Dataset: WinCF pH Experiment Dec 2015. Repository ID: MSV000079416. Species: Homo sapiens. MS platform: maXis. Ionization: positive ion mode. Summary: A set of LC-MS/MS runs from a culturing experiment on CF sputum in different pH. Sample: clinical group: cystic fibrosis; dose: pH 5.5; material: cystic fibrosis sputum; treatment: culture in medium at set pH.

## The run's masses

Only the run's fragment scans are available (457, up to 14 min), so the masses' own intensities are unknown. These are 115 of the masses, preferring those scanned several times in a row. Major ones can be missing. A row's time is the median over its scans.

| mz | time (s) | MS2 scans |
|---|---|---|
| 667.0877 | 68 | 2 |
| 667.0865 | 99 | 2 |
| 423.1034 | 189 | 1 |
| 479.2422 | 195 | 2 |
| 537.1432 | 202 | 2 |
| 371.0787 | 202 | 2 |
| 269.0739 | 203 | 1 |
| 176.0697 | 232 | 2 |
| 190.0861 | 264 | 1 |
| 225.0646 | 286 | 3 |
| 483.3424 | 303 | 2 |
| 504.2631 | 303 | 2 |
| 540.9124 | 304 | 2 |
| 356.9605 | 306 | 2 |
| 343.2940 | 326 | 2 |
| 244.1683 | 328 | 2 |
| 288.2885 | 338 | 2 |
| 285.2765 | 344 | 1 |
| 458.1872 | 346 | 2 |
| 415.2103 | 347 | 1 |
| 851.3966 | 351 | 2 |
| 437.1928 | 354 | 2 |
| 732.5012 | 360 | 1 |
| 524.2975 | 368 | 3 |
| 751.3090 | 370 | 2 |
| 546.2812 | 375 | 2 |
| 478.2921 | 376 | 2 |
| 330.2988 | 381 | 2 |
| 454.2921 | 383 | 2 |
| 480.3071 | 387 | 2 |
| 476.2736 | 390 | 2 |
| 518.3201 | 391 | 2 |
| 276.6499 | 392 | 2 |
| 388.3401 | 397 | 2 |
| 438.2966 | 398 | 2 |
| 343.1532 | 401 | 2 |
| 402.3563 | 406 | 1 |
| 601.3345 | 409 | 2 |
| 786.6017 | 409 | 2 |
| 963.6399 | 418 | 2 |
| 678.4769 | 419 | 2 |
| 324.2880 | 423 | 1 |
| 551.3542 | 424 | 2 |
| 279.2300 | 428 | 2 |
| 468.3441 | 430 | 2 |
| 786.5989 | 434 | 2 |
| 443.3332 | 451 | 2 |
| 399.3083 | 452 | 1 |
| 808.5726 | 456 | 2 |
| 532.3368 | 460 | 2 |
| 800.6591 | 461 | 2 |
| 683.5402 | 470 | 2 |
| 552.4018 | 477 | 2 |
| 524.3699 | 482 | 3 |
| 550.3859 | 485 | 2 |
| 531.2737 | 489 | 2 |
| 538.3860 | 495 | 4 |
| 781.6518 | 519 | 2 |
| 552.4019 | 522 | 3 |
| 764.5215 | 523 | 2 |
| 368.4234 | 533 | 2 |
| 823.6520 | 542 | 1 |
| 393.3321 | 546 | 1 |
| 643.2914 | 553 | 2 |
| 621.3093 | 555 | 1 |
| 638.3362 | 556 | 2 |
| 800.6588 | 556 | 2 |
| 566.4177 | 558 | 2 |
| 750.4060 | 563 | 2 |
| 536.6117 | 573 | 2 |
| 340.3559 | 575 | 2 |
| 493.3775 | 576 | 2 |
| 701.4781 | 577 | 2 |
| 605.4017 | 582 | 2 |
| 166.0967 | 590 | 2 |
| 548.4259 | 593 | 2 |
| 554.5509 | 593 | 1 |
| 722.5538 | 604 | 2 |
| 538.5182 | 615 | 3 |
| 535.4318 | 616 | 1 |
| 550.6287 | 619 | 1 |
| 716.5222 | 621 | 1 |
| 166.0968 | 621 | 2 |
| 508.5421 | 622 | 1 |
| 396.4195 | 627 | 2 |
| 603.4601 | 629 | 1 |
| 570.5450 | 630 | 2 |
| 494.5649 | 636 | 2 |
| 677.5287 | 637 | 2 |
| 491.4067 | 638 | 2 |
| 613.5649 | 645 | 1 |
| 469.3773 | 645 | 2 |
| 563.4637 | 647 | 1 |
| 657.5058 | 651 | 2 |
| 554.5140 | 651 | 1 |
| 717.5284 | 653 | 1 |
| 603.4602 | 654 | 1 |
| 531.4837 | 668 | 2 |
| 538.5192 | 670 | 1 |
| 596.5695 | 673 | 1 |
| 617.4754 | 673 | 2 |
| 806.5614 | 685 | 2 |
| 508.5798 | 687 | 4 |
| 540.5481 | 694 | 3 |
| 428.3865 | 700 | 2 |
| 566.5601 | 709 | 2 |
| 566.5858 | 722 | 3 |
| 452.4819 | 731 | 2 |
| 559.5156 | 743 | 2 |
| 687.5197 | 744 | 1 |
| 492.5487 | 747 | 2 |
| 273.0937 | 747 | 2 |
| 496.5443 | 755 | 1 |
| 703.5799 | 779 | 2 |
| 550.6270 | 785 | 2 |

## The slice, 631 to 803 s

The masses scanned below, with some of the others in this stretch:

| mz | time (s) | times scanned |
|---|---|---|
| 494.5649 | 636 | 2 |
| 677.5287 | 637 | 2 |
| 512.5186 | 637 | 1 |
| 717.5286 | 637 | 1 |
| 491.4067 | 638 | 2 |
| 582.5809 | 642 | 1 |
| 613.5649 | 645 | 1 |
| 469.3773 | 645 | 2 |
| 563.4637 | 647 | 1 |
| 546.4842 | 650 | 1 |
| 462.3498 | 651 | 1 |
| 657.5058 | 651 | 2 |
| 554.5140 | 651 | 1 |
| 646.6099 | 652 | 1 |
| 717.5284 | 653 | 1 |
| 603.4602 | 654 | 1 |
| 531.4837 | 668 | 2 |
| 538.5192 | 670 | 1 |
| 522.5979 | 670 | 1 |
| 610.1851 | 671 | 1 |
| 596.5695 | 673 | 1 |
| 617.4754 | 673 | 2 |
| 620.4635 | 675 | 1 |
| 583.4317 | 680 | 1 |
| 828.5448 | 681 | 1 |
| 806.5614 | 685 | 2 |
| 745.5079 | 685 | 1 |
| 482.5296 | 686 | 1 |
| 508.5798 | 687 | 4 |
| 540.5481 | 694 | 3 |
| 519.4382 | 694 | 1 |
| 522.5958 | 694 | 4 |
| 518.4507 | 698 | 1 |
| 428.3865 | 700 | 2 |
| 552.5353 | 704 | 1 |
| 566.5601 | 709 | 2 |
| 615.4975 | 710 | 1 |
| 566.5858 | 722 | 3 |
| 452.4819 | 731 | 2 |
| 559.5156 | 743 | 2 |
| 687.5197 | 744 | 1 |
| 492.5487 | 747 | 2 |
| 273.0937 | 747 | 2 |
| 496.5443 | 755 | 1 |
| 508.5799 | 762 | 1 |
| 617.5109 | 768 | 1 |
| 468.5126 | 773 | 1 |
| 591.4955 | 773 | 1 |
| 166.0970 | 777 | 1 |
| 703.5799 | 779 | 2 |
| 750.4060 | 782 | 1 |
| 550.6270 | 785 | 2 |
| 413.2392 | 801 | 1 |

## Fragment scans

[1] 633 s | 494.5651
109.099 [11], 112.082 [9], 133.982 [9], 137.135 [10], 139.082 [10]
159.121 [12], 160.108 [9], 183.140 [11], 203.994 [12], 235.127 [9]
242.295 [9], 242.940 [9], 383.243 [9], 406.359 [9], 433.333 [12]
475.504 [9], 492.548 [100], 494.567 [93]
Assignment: Tentative composition C34H72N+. A better scan would help confirm this.

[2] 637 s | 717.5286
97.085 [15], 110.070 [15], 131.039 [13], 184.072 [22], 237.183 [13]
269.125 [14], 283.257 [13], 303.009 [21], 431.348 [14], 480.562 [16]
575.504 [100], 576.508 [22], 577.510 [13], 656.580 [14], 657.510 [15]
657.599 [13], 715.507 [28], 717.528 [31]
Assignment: Neutral losses: C2H4O2 to 657.510. Low-mass fragments fit 110.070 C5H8N3+.

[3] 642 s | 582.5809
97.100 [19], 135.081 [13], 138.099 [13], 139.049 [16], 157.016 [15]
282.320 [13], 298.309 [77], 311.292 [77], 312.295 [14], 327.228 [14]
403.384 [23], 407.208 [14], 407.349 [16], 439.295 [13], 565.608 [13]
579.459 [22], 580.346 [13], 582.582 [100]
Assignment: Low-mass fragments fit 135.081 C9H11O+, 97.100 C7H13+. Formula candidates: C37H76NO3+ 0.43.

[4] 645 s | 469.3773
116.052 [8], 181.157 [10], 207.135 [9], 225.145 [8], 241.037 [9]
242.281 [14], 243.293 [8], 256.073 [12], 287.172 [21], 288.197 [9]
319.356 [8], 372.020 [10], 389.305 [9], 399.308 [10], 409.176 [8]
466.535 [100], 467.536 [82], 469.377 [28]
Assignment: Not annotated.

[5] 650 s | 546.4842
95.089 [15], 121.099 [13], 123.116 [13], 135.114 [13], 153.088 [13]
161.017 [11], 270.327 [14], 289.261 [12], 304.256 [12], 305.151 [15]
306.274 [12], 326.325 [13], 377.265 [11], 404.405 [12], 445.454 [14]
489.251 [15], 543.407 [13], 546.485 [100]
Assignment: Tentative composition C33H65NNaO3+. Another ion of the same compound would help confirm this.

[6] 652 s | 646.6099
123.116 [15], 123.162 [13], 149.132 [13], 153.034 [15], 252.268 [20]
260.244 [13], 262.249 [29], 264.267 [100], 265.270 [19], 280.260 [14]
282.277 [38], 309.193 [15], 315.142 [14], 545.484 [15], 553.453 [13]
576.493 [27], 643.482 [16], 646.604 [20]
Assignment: ceramide; Cer 18:1;O2/24:2; C42H79NO3; [M+H]+. Double-bond positions are not determined.
Fragment ions:
  646.604 = C42H80NO3+ precursor
  282.277 = C18H36NO+
  264.267 = C18H34N+
  252.268 = C17H34N+
  149.132 = C11H17+
  123.116 = C9H15+

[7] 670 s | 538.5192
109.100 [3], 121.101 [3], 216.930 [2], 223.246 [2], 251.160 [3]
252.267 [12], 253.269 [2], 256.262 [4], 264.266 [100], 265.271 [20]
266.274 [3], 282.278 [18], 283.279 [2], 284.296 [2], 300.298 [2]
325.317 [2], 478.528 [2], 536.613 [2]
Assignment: [M+H]+ of Cer 18:1;O2/16:0, C34H67NO3 (rule-based lipid annotation).
Fragment ions:
  282.278 = C18H36NO+
  264.266 = C18H34N+
  256.262 = C16H34NO+
  252.267 = C17H34N+

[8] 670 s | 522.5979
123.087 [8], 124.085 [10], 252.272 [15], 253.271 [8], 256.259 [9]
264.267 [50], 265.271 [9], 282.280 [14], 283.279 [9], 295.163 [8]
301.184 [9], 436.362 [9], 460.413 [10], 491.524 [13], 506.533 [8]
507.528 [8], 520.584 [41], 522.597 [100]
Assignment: Tentative composition C36H76N+. A better scan would help confirm this.

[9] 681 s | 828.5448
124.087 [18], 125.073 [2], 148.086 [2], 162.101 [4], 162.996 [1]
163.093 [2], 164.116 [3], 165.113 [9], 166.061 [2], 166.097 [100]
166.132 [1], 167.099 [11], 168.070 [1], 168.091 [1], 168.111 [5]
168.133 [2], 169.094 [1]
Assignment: Tentatively the lipid PC 38:6 (C46H80NO8P, [M+Na]+). Another ion of the same compound would help confirm this. Confidence 0.64.
Fragment ions:
  166.097 = C10H14O2+•
  165.113 = C7H17O4+

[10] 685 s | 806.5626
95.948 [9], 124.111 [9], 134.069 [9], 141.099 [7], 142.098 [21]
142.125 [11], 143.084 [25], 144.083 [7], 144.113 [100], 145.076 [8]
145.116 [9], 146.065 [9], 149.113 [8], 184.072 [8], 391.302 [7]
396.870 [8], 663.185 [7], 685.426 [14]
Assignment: Comes out with scan 9, and together they fit one molecule, C46H80NO8P, as [M+Na]+ there and [M+H]+ here. Going by this scan only: Tentatively the lipid PC 38:6 (C46H81NO8P, [M]+). Confidence 0.58.
Fragment ions:
  184.072 = C5H15NO4P+
  143.084 = C11H11+
  124.111 = C8H14N+

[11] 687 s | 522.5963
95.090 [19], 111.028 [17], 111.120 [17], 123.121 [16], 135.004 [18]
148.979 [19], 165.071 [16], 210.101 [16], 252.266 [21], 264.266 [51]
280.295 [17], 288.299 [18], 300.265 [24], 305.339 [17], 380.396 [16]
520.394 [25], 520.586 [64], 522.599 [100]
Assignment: Tentative composition C36H76N+. A better scan would help confirm this. Some main peaks are unassigned, so the spectrum may be mixed.

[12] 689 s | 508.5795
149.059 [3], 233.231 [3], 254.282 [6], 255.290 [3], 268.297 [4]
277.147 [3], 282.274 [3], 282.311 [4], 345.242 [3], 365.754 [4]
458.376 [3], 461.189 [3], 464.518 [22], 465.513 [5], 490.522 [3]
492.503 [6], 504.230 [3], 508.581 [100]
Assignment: Tentative composition C35H74N+.

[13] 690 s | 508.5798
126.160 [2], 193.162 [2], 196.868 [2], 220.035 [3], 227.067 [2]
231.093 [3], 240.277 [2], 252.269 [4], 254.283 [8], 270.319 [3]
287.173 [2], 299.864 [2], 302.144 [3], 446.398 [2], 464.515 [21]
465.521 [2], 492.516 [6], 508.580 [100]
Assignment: Tentative composition C35H74N+.

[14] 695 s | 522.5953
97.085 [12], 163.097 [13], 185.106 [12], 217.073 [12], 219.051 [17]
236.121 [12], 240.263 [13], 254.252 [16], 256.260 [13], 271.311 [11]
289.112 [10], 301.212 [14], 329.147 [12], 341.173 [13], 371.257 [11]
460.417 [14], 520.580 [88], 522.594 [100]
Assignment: Tentative composition C36H76N+.

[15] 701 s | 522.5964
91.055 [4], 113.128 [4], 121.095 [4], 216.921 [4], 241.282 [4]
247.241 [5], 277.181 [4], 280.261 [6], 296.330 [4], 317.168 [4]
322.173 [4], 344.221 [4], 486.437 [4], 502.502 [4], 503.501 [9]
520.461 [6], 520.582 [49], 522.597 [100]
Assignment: Tentative composition C36H76N+.

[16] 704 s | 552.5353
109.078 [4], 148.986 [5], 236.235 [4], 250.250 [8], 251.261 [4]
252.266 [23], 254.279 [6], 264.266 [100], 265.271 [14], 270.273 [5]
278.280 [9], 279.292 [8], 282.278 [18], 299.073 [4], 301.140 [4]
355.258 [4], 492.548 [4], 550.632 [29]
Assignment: Likely formula C35H69NO3 ([M+H]+, ion C35H70NO3+). Confidence 0.95. Class: Sphingolipids.
Fragment ions:
  282.278 = C18H36NO+
  264.266 = C18H34N+
  236.235 = C16H30N+

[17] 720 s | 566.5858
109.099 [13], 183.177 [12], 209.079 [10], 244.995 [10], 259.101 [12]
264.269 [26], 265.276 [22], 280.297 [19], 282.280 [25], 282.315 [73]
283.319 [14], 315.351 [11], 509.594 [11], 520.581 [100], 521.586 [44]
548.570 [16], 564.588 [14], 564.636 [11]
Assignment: Tentative composition C37H76NO2+. Confidence 0.60.
Fragment ions:
  520.581 = C36H74N+
  282.315 = C19H40N+
  282.280 = C18H36NO+
  280.297 = C19H38N+
  264.269 = C18H34N+

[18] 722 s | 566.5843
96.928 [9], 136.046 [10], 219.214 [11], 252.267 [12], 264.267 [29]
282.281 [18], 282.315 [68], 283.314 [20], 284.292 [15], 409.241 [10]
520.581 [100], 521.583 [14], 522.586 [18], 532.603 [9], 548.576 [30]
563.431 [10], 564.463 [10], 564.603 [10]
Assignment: Ion formula C37H76NO2+; adduct and structure open. Confidence 0.96.
Fragment ions:
  548.576 = C37H74NO+
  520.581 = C36H74N+
  284.292 = C18H38NO+
  282.315 = C19H40N+
  264.267 = C18H34N+
  252.267 = C17H34N+

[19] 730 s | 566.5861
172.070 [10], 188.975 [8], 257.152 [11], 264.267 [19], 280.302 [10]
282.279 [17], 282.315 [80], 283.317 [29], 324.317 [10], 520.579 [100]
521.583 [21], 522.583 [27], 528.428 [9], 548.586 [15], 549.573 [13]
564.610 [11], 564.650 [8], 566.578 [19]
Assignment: Tentative composition C37H76NO2+. Confidence 0.58.
Fragment ions:
  520.579 = C36H74N+
  282.315 = C19H40N+
  282.279 = C18H36NO+
  264.267 = C18H34N+

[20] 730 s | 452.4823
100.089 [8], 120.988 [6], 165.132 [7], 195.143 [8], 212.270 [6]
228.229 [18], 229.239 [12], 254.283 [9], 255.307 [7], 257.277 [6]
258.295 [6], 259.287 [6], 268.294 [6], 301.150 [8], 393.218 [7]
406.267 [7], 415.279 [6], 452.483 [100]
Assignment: Tentative composition C30H62NO+. A better scan would help confirm this.

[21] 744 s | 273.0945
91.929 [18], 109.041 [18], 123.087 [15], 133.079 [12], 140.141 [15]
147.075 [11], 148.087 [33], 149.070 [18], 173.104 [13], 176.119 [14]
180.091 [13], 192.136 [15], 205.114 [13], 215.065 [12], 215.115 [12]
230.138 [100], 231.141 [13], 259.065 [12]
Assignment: Low-mass fragments fit 147.075 C5H11N2O3+.

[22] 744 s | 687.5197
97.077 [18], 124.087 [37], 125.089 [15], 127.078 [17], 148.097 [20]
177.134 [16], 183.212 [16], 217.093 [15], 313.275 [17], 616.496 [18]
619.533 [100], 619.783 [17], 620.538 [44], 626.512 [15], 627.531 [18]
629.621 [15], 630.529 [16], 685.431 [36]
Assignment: Low-mass fragments fit 148.097 C6H14NO3+, 97.077 C5H9N2+.

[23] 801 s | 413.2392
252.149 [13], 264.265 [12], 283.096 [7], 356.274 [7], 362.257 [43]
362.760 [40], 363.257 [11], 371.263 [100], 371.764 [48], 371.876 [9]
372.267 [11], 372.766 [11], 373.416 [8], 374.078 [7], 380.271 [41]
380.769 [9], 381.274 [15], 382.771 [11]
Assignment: Unassigned.

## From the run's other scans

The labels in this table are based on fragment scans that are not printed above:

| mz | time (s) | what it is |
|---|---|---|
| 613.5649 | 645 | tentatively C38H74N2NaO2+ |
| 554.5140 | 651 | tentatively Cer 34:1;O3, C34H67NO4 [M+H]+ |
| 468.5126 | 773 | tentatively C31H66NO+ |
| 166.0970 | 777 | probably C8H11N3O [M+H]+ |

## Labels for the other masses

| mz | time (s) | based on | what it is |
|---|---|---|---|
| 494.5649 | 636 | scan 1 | tentatively C34H72N+ |
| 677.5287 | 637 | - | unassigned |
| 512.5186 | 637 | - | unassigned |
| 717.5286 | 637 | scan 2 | unassigned |
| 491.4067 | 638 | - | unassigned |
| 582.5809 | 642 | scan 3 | unassigned |
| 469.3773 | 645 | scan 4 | unassigned |
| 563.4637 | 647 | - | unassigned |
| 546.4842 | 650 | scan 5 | tentatively C33H65NNaO3+ |
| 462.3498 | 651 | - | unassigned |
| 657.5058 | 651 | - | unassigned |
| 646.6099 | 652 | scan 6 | Cer 18:1;O2/24:2, C42H79NO3 [M+H]+ |
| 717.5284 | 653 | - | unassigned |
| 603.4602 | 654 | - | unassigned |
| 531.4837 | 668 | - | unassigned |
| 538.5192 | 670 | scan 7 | Cer 18:1;O2/16:0, C34H67NO3 [M+H]+ |
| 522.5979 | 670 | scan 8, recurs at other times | tentatively C36H76N+ (perhaps background, or a peak's tail) |
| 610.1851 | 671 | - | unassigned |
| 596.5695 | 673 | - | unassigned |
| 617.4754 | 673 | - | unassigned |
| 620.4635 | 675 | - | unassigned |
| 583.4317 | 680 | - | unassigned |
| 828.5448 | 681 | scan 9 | tentatively PC 38:6, C46H80NO8P [M+Na]+ |
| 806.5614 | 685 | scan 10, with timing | tentatively PC 38:6, C46H81NO8P [M]+, though it may just be [M+H]+ of the molecule that gives 828.5448 (tentatively PC 38:6) |
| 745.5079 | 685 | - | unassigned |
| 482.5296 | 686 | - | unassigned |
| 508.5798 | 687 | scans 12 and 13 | tentatively C35H74N+ |
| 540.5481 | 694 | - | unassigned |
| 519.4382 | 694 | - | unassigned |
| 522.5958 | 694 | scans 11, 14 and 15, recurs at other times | tentatively C36H76N+ (the spectrum may be mixed) (perhaps background, or a peak's tail) |
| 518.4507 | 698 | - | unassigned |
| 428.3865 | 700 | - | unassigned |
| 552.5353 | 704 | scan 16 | probably C35H69NO3 [M+H]+ |
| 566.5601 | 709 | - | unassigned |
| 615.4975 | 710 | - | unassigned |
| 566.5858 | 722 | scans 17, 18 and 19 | tentatively C37H76NO2+ |
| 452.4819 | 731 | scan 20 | tentatively C30H62NO+ |
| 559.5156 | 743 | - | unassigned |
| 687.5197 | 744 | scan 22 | unassigned |
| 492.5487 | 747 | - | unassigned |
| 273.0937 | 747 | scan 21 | unassigned |
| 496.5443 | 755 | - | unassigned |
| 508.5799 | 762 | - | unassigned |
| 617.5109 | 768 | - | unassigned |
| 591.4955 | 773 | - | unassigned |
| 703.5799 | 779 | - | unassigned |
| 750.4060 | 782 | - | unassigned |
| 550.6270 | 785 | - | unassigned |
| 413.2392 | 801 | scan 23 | unassigned |